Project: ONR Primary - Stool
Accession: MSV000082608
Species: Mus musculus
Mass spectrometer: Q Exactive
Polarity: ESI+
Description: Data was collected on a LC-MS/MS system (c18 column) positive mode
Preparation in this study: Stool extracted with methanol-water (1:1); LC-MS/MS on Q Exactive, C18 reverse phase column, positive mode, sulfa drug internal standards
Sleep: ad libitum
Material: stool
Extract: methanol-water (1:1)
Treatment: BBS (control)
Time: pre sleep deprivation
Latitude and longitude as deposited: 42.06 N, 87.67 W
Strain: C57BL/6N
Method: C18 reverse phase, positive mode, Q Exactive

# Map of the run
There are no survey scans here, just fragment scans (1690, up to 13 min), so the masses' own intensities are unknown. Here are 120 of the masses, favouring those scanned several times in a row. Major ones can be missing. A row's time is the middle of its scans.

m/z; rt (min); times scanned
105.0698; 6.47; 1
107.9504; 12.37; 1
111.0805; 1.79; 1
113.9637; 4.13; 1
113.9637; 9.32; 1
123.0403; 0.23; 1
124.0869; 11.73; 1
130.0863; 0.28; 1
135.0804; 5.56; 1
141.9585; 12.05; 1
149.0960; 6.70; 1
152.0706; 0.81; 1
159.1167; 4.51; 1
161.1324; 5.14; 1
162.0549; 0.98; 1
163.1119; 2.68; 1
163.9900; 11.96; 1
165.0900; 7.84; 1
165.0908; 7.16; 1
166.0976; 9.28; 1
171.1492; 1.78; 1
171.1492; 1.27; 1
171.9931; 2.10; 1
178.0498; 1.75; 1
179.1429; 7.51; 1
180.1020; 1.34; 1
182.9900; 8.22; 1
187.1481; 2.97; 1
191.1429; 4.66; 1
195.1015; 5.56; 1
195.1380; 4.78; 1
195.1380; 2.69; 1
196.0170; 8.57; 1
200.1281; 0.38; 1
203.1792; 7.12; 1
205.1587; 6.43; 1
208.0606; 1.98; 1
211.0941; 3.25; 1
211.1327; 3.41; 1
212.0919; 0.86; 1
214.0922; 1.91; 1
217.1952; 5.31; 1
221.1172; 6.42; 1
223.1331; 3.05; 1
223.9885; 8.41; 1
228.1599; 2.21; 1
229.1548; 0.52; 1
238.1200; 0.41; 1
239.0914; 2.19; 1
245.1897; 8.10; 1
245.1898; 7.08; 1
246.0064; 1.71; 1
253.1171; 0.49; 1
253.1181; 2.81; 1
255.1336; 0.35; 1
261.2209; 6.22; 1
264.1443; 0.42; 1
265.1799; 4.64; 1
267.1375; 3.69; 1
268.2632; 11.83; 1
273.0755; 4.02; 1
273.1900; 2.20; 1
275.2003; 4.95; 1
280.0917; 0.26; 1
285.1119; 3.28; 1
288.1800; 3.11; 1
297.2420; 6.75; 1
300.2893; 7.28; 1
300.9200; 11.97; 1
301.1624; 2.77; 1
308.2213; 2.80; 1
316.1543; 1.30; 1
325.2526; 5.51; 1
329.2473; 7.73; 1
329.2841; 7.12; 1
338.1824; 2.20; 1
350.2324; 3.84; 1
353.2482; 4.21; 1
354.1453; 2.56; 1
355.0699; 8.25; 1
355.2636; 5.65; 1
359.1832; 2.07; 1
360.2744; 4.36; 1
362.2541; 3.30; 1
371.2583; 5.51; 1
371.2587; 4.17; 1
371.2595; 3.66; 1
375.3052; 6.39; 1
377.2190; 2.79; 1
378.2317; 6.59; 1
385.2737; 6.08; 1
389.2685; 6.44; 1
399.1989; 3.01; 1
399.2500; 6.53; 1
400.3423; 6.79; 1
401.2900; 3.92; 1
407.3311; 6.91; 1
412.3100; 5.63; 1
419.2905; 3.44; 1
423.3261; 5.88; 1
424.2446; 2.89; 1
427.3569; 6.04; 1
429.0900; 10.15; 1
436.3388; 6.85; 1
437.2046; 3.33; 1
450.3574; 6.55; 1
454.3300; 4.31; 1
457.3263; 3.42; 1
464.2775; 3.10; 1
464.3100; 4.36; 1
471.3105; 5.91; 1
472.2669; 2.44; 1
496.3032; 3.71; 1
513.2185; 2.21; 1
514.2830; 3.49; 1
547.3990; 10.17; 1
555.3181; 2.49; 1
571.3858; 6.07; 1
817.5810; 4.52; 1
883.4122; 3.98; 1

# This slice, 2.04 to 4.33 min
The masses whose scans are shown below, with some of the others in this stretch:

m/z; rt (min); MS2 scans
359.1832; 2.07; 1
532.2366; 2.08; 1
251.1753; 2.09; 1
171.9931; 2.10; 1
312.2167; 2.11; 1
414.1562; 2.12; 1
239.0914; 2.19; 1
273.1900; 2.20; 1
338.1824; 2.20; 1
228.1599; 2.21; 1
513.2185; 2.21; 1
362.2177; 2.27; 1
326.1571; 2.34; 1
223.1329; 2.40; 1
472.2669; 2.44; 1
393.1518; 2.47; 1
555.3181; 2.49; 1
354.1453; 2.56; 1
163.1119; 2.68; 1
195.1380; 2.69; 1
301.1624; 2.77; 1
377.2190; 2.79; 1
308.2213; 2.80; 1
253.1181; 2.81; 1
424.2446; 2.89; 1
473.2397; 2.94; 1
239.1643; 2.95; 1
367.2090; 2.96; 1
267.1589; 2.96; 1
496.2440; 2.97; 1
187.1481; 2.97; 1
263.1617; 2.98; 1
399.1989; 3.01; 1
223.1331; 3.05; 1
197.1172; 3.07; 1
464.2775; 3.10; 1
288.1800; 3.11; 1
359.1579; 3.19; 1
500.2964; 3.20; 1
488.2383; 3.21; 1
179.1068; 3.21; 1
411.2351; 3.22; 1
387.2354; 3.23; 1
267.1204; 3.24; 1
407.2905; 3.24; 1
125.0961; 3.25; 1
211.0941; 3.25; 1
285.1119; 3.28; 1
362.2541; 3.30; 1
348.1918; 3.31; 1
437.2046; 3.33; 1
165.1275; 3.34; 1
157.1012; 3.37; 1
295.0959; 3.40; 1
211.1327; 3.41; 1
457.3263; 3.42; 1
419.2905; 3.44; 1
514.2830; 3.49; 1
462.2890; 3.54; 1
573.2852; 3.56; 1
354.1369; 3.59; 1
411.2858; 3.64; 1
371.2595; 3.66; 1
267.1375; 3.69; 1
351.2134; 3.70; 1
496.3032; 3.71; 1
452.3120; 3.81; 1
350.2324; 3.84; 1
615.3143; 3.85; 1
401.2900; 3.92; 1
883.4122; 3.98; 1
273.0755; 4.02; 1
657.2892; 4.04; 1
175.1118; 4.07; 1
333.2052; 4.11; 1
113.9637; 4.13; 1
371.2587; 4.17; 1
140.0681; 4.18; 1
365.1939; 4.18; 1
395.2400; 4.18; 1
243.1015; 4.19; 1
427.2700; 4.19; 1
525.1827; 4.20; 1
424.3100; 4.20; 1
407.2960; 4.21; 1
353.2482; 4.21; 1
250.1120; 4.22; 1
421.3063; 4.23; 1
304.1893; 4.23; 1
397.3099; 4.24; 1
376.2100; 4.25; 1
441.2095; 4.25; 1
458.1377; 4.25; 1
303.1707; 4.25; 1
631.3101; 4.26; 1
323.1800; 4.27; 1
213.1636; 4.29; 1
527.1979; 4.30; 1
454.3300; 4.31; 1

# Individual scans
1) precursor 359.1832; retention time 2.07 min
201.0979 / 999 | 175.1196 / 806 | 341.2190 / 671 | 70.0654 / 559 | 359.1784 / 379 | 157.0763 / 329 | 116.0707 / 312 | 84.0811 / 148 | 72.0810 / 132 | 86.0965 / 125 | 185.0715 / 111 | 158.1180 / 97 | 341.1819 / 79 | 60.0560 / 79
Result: Fragments with one fitting formula: 158.1180 C8H16NO2+, 157.0763 C10H9N2+, 116.0707 C5H10NO2+, 86.0965 C5H12N+, 84.0811 C5H10N+, 72.0810 C4H10N+, 70.0654 C4H8N+. Often a marker: 70.0654 (proline immonium); isomers are possible. No confident formula. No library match.

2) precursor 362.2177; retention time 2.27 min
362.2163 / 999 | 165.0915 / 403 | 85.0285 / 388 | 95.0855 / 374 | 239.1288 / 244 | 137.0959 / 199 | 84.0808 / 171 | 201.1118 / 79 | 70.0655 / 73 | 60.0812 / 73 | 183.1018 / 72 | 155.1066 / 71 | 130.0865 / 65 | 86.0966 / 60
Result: Likely the lipid CAR 10:1;O3 (C17H31NO7, [M+H]+). Estimated probability 0.87.
Annotated peaks: m/z 60.0812 C3H10N+ | m/z 70.0655 C4H8N+ | m/z 84.0808 C5H10N+ | m/z 85.0285 C4H5O2+ | m/z 86.0966 C5H12N+ | m/z 95.0855 C7H11+ | m/z 130.0865 C6H12NO2+ | m/z 137.0959 C9H13O+ | m/z 155.1066 C9H15O2+ | m/z 165.0915 C10H13O2+ | m/z 183.1018 C10H15O3+ | m/z 201.1118 C10H17O4+ | m/z 362.2163 precursor

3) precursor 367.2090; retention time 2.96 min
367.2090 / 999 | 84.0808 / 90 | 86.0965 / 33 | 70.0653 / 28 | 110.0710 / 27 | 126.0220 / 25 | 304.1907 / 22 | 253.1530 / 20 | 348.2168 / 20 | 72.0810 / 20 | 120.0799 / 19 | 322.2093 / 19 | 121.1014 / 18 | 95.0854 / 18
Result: Fragments with one fitting formula: 121.1014 C9H13+, 110.0710 C5H8N3+, 95.0854 C7H11+, 86.0965 C5H12N+, 84.0808 C5H10N+, 72.0810 C4H10N+, 70.0653 C4H8N+. Often a marker: 110.0710 (histidine immonium), 86.0965 (leucine or isoleucine immonium), 84.0808 (lysine or pipecolate immonium); isomers are possible. No confident formula. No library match.

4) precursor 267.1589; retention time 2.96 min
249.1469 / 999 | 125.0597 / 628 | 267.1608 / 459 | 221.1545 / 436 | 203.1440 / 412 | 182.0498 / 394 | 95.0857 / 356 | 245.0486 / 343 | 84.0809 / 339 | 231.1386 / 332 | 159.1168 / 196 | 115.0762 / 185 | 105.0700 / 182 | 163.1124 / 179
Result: Precursor loses 2 H2O to 231.1386, CH2O2 to 221.1545, CH2O2 + H2O to 203.1440. Fragments with one fitting formula: 163.1124 C11H15O+, 159.1168 C12H15+, 125.0597 C7H9O2+, 105.0700 C8H9+, 95.0857 C7H11+, 84.0809 C5H10N+. Often a marker: 84.0809 (lysine or pipecolate immonium); isomers are possible. No confident formula. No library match.

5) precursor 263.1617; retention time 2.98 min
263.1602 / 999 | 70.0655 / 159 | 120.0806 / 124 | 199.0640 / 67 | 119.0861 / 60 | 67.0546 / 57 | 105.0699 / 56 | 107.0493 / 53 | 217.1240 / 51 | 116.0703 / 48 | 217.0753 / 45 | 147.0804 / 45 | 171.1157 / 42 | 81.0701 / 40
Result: Fragments with one fitting formula: 116.0703 C5H10NO2+, 81.0701 C6H9+, 70.0655 C4H8N+, 67.0546 C5H7+. Often a marker: 70.0655 (proline immonium); isomers are possible. No confident formula. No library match.

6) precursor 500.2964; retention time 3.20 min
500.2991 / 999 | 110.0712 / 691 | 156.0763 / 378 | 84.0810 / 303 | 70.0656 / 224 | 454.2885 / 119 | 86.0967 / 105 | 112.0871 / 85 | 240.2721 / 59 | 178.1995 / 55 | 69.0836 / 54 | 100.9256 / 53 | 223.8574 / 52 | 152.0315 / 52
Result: Best ion formula, uncertain: C24H42N3O8+. Another ion of the same compound would help confirm this. Estimated probability 0.52.
Annotated peaks: m/z 70.0656 C4H8N+ | m/z 84.0810 C5H10N+ | m/z 86.0967 C5H12N+ | m/z 110.0712 C5H8N3+ | m/z 112.0871 C5H10N3+ | m/z 156.0763 C6H10N3O2+ | m/z 500.2991 precursor

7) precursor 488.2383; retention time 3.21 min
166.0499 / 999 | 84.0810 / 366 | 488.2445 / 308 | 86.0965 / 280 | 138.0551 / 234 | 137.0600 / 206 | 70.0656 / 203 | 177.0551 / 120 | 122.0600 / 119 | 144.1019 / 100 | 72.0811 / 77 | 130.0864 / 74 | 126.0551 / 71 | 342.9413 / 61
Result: Fragments with one fitting formula: 144.1019 C7H14NO2+, 138.0551 C7H8NO2+, 130.0864 C6H12NO2+, 126.0551 C6H8NO2+, 122.0600 C7H8NO+, 86.0965 C5H12N+, 84.0810 C5H10N+, 72.0811 C4H10N+, 70.0656 C4H8N+. Often a marker: 86.0965 (leucine or isoleucine immonium), 84.0810 (lysine or pipecolate immonium), 70.0656 (proline immonium); isomers are possible. Tentative formulas, best first: C25H34N3O7+ 0.28. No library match.

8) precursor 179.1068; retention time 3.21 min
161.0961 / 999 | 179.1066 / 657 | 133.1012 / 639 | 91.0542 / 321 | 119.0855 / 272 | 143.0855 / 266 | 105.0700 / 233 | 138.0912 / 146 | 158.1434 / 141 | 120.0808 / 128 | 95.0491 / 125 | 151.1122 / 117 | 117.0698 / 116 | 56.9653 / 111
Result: Precursor loses H2O to 161.0961, 2 H2O to 143.0855, CH2O2 to 133.1012, C2H4O2 to 119.0855. Tentative formulas, best first: C11H15O2+ 0.94. The first would be C11H14O2 as [M+H]+. Under C11H15O2+: peaks explained: 161.0961 C11H13O+, 151.1122 C10H15O+, 143.0855 C11H11+, 133.1012 C10H13+, 119.0855 C9H11+, 117.0698 C9H9+, 105.0700 C8H9+, 95.0491 C6H7O+, 91.0542 C7H7+. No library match.

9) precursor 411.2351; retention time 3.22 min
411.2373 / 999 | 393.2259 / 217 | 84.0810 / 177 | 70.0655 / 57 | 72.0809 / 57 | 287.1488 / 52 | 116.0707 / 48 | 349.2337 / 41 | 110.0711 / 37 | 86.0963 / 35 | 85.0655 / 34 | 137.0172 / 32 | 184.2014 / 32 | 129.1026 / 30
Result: Precursor loses H2O to 393.2259. Fragments with one fitting formula: 129.1026 C6H13N2O+, 116.0707 C5H10NO2+, 110.0711 C5H8N3+, 86.0963 C5H12N+, 85.0655 C5H9O+, 84.0810 C5H10N+, 72.0809 C4H10N+, 70.0655 C4H8N+. Often a marker: 110.0711 (histidine immonium), 86.0963 (leucine or isoleucine immonium), 84.0810 (lysine or pipecolate immonium); isomers are possible. Tentative formulas, best first: C18H31N6O5+ 0.49. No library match.

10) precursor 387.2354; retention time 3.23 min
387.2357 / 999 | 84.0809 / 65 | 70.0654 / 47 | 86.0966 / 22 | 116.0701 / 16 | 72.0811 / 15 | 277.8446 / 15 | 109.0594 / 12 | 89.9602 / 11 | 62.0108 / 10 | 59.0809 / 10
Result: Fragments with one fitting formula: 116.0701 C5H10NO2+, 86.0966 C5H12N+, 84.0809 C5H10N+, 72.0811 C4H10N+, 70.0654 C4H8N+. Often a marker: 86.0966 (leucine or isoleucine immonium), 84.0809 (lysine or pipecolate immonium), 70.0654 (proline immonium); isomers are possible. No confident formula. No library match.

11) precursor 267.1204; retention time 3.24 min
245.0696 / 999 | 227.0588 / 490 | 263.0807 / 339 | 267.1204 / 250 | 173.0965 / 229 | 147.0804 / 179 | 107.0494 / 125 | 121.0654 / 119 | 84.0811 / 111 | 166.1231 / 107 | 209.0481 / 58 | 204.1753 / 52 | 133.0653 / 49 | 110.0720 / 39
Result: Fragments with one fitting formula: 84.0811 C5H10N+. No confident formula. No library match.

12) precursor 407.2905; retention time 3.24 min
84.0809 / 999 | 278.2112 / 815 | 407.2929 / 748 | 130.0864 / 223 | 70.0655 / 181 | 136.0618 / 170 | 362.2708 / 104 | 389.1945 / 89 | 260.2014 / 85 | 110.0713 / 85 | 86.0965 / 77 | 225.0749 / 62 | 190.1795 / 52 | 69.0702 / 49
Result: Tentative formulas, best first: C23H39N2O4+ 0.81. The first would be C23H38N2O4 as [M+H]+. Under C23H39N2O4+: fragment formulas: 278.2112 C17H28NO2+, 260.2014 C17H26NO+, 190.1795 C10H24NO2+, 130.0864 C6H12NO2+, 86.0965 C5H12N+, 84.0809 C5H10N+, 70.0655 C4H8N+, 69.0702 C5H9+. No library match.

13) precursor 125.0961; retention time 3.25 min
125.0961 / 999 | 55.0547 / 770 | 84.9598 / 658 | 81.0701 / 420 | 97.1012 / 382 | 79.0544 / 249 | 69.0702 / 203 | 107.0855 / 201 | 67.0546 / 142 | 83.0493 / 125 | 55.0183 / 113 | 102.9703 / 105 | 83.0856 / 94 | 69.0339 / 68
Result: Likely formula C8H12O ([M+H]+, ion C8H13O+). Estimated probability 0.79.
Annotated peaks: m/z 55.0183 C3H3O+ | m/z 55.0547 C4H7+ | m/z 67.0546 C5H7+ | m/z 69.0339 C4H5O+ | m/z 69.0702 C5H9+ | m/z 79.0544 C6H7+ | m/z 81.0701 C6H9+ | m/z 83.0493 C5H7O+ | m/z 83.0856 C6H11+ | m/z 97.1012 C7H13+ | m/z 107.0855 C8H11+ | m/z 125.0961 precursor

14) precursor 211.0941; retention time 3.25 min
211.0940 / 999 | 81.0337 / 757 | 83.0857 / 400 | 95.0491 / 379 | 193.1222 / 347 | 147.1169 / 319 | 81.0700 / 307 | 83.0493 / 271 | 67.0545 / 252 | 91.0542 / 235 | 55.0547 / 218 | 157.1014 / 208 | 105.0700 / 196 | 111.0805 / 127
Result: Fragments with one fitting formula: 111.0805 C7H11O+, 83.0857 C6H11+, 83.0493 C5H7O+, 81.0700 C6H9+, 67.0545 C5H7+, 55.0547 C4H7+. No confident formula. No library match.

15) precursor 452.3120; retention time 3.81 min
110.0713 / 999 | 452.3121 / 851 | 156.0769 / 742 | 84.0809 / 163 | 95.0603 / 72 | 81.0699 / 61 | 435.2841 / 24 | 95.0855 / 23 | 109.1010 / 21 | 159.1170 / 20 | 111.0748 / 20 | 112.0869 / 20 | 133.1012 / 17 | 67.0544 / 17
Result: Best ion formula, uncertain: C24H42N3O5+. Another ion of the same compound would help confirm this. Estimated probability 0.60.
Annotated peaks: m/z 81.0699 C6H9+ | m/z 84.0809 C5H10N+ | m/z 95.0603 C5H7N2+ | m/z 110.0713 C5H8N3+ | m/z 156.0769 C6H10N3O2+ | m/z 452.3121 precursor

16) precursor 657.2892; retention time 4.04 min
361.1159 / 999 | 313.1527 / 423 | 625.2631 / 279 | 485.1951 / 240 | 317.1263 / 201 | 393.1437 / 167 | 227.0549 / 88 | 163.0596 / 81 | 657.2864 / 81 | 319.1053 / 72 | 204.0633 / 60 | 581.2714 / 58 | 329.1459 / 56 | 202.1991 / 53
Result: Likely formula C34H42N4O8 ([M+Na]+, ion C34H42N4NaO8+). Estimated probability 0.78.
Annotated peaks: m/z 204.0633 C9H11NNaO3+ | m/z 313.1527 C16H22N2NaO3+ | m/z 317.1263 C18H18N2NaO2+ | m/z 625.2631 C33H38N4NaO7+ | m/z 657.2864 precursor
Candidates for C34H42N4O8 [M+Na]+, with the chance of each: 0.16 CCC1=C(C)C(Cc2[nH]c(C3c4[nH]c(CC5NC(=O)C(C)=C5CCO)c(C)c4C(=O)C3C(=O)OC)c(CCC(=O)O)c2C)NC1=O (in silico) | 0.84 something else

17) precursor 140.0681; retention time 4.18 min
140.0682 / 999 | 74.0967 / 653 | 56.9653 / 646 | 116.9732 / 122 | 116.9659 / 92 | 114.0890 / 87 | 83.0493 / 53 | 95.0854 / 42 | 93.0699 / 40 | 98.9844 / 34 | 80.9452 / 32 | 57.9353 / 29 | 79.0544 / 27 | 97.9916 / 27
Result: Best ion formula, uncertain: C5H11NNaO2+. The call may need more than this one scan. Some main peaks are unassigned, so the spectrum may be mixed.

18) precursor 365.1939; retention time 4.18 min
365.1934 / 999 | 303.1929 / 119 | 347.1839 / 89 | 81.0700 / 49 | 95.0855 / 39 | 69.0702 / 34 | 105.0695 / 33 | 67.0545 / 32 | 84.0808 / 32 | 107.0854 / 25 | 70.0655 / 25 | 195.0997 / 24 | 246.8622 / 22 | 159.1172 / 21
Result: Precursor loses H2O to 347.1839. Fragments with one fitting formula: 159.1172 C12H15+, 107.0854 C8H11+, 105.0695 C8H9+, 95.0855 C7H11+, 84.0808 C5H10N+, 81.0700 C6H9+, 70.0655 C4H8N+, 69.0702 C5H9+, 67.0545 C5H7+. Often a marker: 84.0808 (lysine or pipecolate immonium), 70.0655 (proline immonium); isomers are possible. No confident formula. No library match.

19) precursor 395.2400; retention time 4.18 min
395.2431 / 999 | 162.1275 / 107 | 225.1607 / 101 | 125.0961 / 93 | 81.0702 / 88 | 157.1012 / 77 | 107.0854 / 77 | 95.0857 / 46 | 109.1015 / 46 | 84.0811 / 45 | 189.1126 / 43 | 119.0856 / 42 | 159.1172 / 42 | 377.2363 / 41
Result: Fragments with one fitting formula: 162.1275 C11H16N+, 159.1172 C12H15+, 157.1012 C12H13+, 125.0961 C8H13O+, 119.0856 C9H11+, 109.1015 C8H13+, 107.0854 C8H11+, 95.0857 C7H11+, 84.0811 C5H10N+, 81.0702 C6H9+. Often a marker: 84.0811 (lysine or pipecolate immonium); isomers are possible. No confident formula. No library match.

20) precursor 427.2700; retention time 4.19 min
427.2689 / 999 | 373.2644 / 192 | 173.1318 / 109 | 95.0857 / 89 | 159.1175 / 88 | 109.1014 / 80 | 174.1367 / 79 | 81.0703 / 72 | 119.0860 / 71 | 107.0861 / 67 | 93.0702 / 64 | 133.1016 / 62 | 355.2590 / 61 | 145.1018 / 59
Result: Fragments with one fitting formula: 173.1318 C13H17+, 159.1175 C12H15+, 145.1018 C11H13+, 133.1016 C10H13+, 119.0860 C9H11+, 109.1014 C8H13+, 107.0861 C8H11+, 95.0857 C7H11+, 93.0702 C7H9+, 81.0703 C6H9+. No confident formula. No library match.

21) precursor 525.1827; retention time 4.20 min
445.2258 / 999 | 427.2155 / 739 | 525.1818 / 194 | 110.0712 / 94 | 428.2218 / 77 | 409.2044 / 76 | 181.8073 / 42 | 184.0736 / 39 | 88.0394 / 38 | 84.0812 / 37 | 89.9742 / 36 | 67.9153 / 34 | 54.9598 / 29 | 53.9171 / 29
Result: Precursor loses SO3 to 445.2258. Fragments with one fitting formula: 110.0712 C5H8N3+. No confident formula. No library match.

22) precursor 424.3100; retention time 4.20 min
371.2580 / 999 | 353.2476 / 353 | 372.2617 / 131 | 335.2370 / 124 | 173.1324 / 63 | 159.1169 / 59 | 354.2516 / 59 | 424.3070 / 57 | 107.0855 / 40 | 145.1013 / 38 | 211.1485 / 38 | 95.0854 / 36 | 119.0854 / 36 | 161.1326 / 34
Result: Fragments with one fitting formula: 173.1324 C13H17+, 159.1169 C12H15+. No confident formula. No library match.

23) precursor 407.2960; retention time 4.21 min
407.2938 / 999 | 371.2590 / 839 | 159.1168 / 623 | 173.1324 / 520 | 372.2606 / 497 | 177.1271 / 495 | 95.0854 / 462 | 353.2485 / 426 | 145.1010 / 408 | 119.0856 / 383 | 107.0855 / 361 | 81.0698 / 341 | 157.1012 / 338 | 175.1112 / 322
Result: Best ion formula, uncertain: C24H40NO4+. What was isolated is the M+1 isotope of that ion. Estimated probability 0.77.

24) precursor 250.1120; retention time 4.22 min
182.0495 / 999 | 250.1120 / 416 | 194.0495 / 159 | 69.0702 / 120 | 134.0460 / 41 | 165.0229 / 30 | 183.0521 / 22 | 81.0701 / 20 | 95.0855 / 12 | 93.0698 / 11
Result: Tentatively N-(3-methylbut-2-enyl)-2-methylsulfanyl-7H-purin-6-amine, CSc1nc(NCC=C(C)C)c2[nH]cnc2n1 (C11H15N5S, [M+H]+). Estimated probability 0.62.
Annotated peaks: m/z 69.0702 C5H9+ | m/z 134.0460 C5H4N5+ | m/z 182.0495 C6H8N5S+ | m/z 194.0495 C7H8N5S+ | m/z 250.1120 precursor
Candidates for C11H15N5S [M+H]+, with the chance of each: 0.62 N-(3-methylbut-2-enyl)-2-methylsulfanyl-7H-purin-6-amine, CSc1nc(NCC=C(C)C)c2[nH]cnc2n1 | 0.38 something else

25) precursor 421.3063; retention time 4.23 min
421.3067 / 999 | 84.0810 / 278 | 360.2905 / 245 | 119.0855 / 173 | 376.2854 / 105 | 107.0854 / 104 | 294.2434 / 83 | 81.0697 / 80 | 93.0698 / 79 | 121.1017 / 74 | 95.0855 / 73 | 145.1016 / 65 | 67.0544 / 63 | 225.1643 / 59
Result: Best ion formula, uncertain: C24H41N2O4+. A better scan would help confirm this. Estimated probability 0.79.
Annotated peaks: m/z 67.0544 C5H7+ | m/z 81.0697 C6H9+ | m/z 84.0810 C5H10N+ | m/z 93.0698 C7H9+ | m/z 95.0855 C7H11+ | m/z 107.0854 C8H11+ | m/z 119.0855 C9H11+ | m/z 121.1017 C9H13+ | m/z 145.1016 C11H13+ | m/z 225.1643 C17H21+ | m/z 294.2434 C18H32NO2+ | m/z 360.2905 C23H38NO2+ | m/z 376.2854 C23H38NO3+ | m/z 421.3067 precursor

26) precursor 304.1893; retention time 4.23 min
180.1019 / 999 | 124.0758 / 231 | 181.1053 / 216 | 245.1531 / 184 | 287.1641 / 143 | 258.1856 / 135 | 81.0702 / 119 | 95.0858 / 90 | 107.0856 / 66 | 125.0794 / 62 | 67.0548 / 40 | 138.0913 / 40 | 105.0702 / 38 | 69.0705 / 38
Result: Precursor loses NH3 to 287.1641. Tentative formulas, best first: C18H26NO3+ 0.70. Under C18H26NO3+: assigned ions: 287.1641 C18H23O3+, 258.1856 C17H24NO+, 245.1531 C16H21O2+, 180.1019 C10H14NO2+, 124.0758 C7H10NO+, 107.0856 C8H11+, 95.0858 C7H11+, 81.0702 C6H9+, 67.0548 C5H7+. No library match.

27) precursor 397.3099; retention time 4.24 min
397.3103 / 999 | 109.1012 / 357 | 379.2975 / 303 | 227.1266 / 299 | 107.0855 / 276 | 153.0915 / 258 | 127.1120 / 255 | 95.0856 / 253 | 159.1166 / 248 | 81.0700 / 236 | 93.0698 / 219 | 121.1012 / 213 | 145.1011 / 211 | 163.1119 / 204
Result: Fragments with one fitting formula: 163.1119 C11H15O+, 159.1166 C12H15+, 153.0915 C9H13O2+, 145.1011 C11H13+, 127.1120 C8H15O+, 121.1012 C9H13+, 109.1012 C8H13+, 107.0855 C8H11+, 95.0856 C7H11+, 93.0698 C7H9+, 81.0700 C6H9+. No confident formula. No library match.

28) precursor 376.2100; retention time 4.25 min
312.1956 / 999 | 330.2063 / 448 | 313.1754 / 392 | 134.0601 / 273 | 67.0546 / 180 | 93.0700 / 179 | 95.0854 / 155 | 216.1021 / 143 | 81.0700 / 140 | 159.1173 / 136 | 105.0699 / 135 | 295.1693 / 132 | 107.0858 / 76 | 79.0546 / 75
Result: Best ion formula, uncertain: C21H30NO5+. Estimated probability 0.79.
Annotated peaks: m/z 67.0546 C5H7+ | m/z 79.0546 C6H7+ | m/z 81.0700 C6H9+ | m/z 93.0700 C7H9+ | m/z 95.0854 C7H11+ | m/z 105.0699 C8H9+ | m/z 107.0858 C8H11+ | m/z 134.0601 C8H8NO+ | m/z 159.1173 C12H15+ | m/z 216.1021 C13H14NO2+ | m/z 295.1693 C20H23O2+ | m/z 312.1956 C20H26NO2+ | m/z 330.2063 C20H28NO3+

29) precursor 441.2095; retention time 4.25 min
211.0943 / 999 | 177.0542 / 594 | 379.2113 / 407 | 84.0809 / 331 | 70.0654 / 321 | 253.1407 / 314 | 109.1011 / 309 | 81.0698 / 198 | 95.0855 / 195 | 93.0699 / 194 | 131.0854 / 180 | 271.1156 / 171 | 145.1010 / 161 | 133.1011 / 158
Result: Fragments with one fitting formula: 145.1010 C11H13+, 133.1011 C10H13+, 131.0854 C10H11+, 109.1011 C8H13+, 95.0855 C7H11+, 93.0699 C7H9+, 84.0809 C5H10N+, 81.0698 C6H9+, 70.0654 C4H8N+. Often a marker: 84.0809 (lysine or pipecolate immonium), 70.0654 (proline immonium); isomers are possible. No confident formula. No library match.

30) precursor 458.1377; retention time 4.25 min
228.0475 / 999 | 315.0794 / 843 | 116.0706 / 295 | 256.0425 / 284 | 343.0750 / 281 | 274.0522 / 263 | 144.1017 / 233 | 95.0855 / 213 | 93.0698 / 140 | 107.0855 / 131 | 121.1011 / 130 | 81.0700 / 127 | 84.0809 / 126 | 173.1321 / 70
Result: Tentative formulas, best first: C22H24N3O6S+ 0.69. The first would be C22H23N3O6S as [M+H]+. Under C22H24N3O6S+: fragment formulas: 343.0750 C17H15N2O4S+, 315.0794 C16H15N2O3S+, 274.0522 C14H12NO3S+, 256.0425 C14H10NO2S+, 228.0475 C13H10NOS+, 173.1321 C13H17+, 144.1017 C7H14NO2+, 121.1011 C9H13+, 116.0706 C5H10NO2+, 107.0855 C8H11+, 95.0855 C7H11+, 93.0698 C7H9+, 84.0809 C5H10N+, 81.0700 C6H9+. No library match.

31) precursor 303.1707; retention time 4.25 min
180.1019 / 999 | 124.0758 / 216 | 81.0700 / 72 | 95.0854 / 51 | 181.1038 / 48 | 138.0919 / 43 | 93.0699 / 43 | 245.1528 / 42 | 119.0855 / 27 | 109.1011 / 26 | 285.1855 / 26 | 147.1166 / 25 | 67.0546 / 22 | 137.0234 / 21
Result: Best ion formula, uncertain: C17H23N2O3+. Estimated probability 0.53.
Annotated peaks: m/z 81.0700 C6H9+ | m/z 93.0699 C7H9+ | m/z 95.0854 C7H11+ | m/z 124.0758 C7H10NO+ | m/z 138.0919 C8H12NO+ | m/z 180.1019 C10H14NO2+ | m/z 245.1528 C16H21O2+

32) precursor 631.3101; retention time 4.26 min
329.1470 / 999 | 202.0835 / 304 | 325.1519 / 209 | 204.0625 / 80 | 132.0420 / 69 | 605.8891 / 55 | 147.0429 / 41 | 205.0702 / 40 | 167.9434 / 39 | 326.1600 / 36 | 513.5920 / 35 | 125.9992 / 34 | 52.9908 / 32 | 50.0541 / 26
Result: Best ion formula, uncertain: C33H44N4NaO7+. Estimated probability 0.51.
Annotated peaks: m/z 132.0420 C6H7NNaO+ | m/z 202.0835 C10H13NNaO2+
Candidates for C33H44N4O7 [M+Na]+, with the chance of each: 0.25 CCC1=C(C)C(Cc2[nH]c(Cc3[nH]c(CC4NC(=O)C(C)=C4CCO)c(C)c3CCC(=O)O)c(CCC(=O)O)c2C)NC1=O | 0.75 something else

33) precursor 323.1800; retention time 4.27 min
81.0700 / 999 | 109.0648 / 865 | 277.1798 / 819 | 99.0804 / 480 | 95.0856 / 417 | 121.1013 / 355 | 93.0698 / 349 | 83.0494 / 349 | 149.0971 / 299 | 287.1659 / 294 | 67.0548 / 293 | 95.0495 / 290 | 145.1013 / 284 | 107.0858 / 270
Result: Fragments with one fitting formula: 145.1013 C11H13+, 121.1013 C9H13+, 109.0648 C7H9O+, 107.0858 C8H11+, 99.0804 C6H11O+, 95.0856 C7H11+, 95.0495 C6H7O+, 93.0698 C7H9+, 83.0494 C5H7O+, 81.0700 C6H9+, 67.0548 C5H7+. No confident formula. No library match.

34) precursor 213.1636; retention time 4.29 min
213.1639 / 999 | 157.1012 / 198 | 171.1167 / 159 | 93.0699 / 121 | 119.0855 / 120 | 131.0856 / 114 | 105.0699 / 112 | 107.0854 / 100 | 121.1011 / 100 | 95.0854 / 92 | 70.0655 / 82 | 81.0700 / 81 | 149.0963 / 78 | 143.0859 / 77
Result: Possibly a dimer of the ion at 107.0854. Precursor loses C3H6 to 171.1167, C4H8 to 157.1012. Fragments with one fitting formula: 171.1167 C13H15+, 157.1012 C12H13+, 143.0859 C11H11+, 131.0856 C10H11+, 121.1011 C9H13+, 119.0855 C9H11+, 107.0854 C8H11+, 105.0699 C8H9+, 95.0854 C7H11+, 93.0699 C7H9+, 81.0700 C6H9+. No confident formula. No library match.

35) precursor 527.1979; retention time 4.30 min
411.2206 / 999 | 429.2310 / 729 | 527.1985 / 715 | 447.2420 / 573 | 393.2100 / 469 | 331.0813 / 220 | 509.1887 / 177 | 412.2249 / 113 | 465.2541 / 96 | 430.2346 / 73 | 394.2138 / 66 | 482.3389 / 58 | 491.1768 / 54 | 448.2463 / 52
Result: Precursor loses H2O to 509.1887, SO3 to 447.2420. No confident formula. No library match.

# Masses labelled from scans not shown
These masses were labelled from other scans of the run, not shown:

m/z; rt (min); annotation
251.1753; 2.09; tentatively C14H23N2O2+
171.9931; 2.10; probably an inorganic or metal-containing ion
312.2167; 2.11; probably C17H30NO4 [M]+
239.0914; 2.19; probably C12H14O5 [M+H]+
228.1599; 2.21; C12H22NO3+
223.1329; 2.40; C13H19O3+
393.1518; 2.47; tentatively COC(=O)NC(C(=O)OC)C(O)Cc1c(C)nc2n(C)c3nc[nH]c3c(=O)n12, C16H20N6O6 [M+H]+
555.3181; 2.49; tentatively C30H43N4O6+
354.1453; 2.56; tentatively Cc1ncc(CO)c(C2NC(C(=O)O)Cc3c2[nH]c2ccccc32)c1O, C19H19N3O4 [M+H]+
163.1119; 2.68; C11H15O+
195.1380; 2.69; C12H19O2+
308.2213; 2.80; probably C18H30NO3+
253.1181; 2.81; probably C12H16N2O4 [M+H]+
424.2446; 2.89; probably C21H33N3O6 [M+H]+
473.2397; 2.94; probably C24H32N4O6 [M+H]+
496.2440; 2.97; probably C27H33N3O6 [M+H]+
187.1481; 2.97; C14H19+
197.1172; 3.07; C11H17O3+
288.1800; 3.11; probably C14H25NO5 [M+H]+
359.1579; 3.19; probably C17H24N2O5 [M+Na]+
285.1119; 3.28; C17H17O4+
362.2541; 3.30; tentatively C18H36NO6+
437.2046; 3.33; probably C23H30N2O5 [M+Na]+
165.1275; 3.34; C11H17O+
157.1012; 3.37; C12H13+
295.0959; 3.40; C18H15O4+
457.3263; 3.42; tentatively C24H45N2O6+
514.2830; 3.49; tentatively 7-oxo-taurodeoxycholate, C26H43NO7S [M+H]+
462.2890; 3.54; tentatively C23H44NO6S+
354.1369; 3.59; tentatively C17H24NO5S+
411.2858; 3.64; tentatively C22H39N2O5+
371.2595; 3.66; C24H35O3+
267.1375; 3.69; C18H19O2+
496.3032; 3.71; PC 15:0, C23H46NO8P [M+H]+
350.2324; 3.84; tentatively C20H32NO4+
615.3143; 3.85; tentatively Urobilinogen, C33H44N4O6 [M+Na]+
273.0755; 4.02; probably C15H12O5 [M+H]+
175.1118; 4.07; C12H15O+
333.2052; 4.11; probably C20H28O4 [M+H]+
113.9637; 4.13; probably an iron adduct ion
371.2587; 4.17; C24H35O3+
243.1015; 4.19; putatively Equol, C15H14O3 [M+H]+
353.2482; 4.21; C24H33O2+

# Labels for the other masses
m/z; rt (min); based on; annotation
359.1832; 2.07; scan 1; unlabelled
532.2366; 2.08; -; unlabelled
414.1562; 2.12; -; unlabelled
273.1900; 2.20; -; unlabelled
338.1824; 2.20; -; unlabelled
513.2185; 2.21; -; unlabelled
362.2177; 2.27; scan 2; likely CAR 10:1;O3, C17H31NO7 [M+H]+
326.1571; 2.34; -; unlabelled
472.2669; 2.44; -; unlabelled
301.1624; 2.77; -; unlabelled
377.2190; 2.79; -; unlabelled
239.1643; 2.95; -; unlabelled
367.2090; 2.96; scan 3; unlabelled
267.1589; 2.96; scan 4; unlabelled
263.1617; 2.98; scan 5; unlabelled
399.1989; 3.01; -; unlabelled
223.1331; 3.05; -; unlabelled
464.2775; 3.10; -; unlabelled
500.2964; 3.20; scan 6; tentatively C24H42N3O8+
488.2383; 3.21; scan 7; unlabelled
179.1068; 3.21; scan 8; unlabelled
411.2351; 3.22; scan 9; unlabelled
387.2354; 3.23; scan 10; unlabelled
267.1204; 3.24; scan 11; unlabelled
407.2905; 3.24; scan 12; unlabelled
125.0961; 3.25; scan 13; probably C8H12O [M+H]+
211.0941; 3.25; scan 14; unlabelled
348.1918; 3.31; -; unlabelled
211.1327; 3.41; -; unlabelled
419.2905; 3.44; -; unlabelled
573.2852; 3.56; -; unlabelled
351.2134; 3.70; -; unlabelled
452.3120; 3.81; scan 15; tentatively C24H42N3O5+
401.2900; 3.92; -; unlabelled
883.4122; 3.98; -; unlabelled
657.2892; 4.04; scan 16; probably C34H42N4O8 [M+Na]+
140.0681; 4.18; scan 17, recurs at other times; tentatively C5H11NNaO2+ (the spectrum may be mixed) (perhaps background, or a peak's tail)
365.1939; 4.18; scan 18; unlabelled
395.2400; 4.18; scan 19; unlabelled
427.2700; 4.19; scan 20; unlabelled
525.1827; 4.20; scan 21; unlabelled
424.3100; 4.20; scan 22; unlabelled
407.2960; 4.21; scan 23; perhaps an isotope peak of C24H40NO4+
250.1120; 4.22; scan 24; tentatively N-(3-methylbut-2-enyl)-2-methylsulfanyl-7H-purin-6-amine, C11H15N5S [M+H]+
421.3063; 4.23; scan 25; tentatively C24H41N2O4+
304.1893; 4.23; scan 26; unlabelled
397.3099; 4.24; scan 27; unlabelled
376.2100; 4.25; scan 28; tentatively C21H30NO5+
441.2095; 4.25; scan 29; unlabelled
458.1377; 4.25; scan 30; unlabelled
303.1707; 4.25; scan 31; tentatively C17H23N2O3+
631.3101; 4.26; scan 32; tentatively C33H44N4NaO7+
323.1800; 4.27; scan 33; unlabelled
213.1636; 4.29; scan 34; unlabelled
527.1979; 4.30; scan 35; unlabelled
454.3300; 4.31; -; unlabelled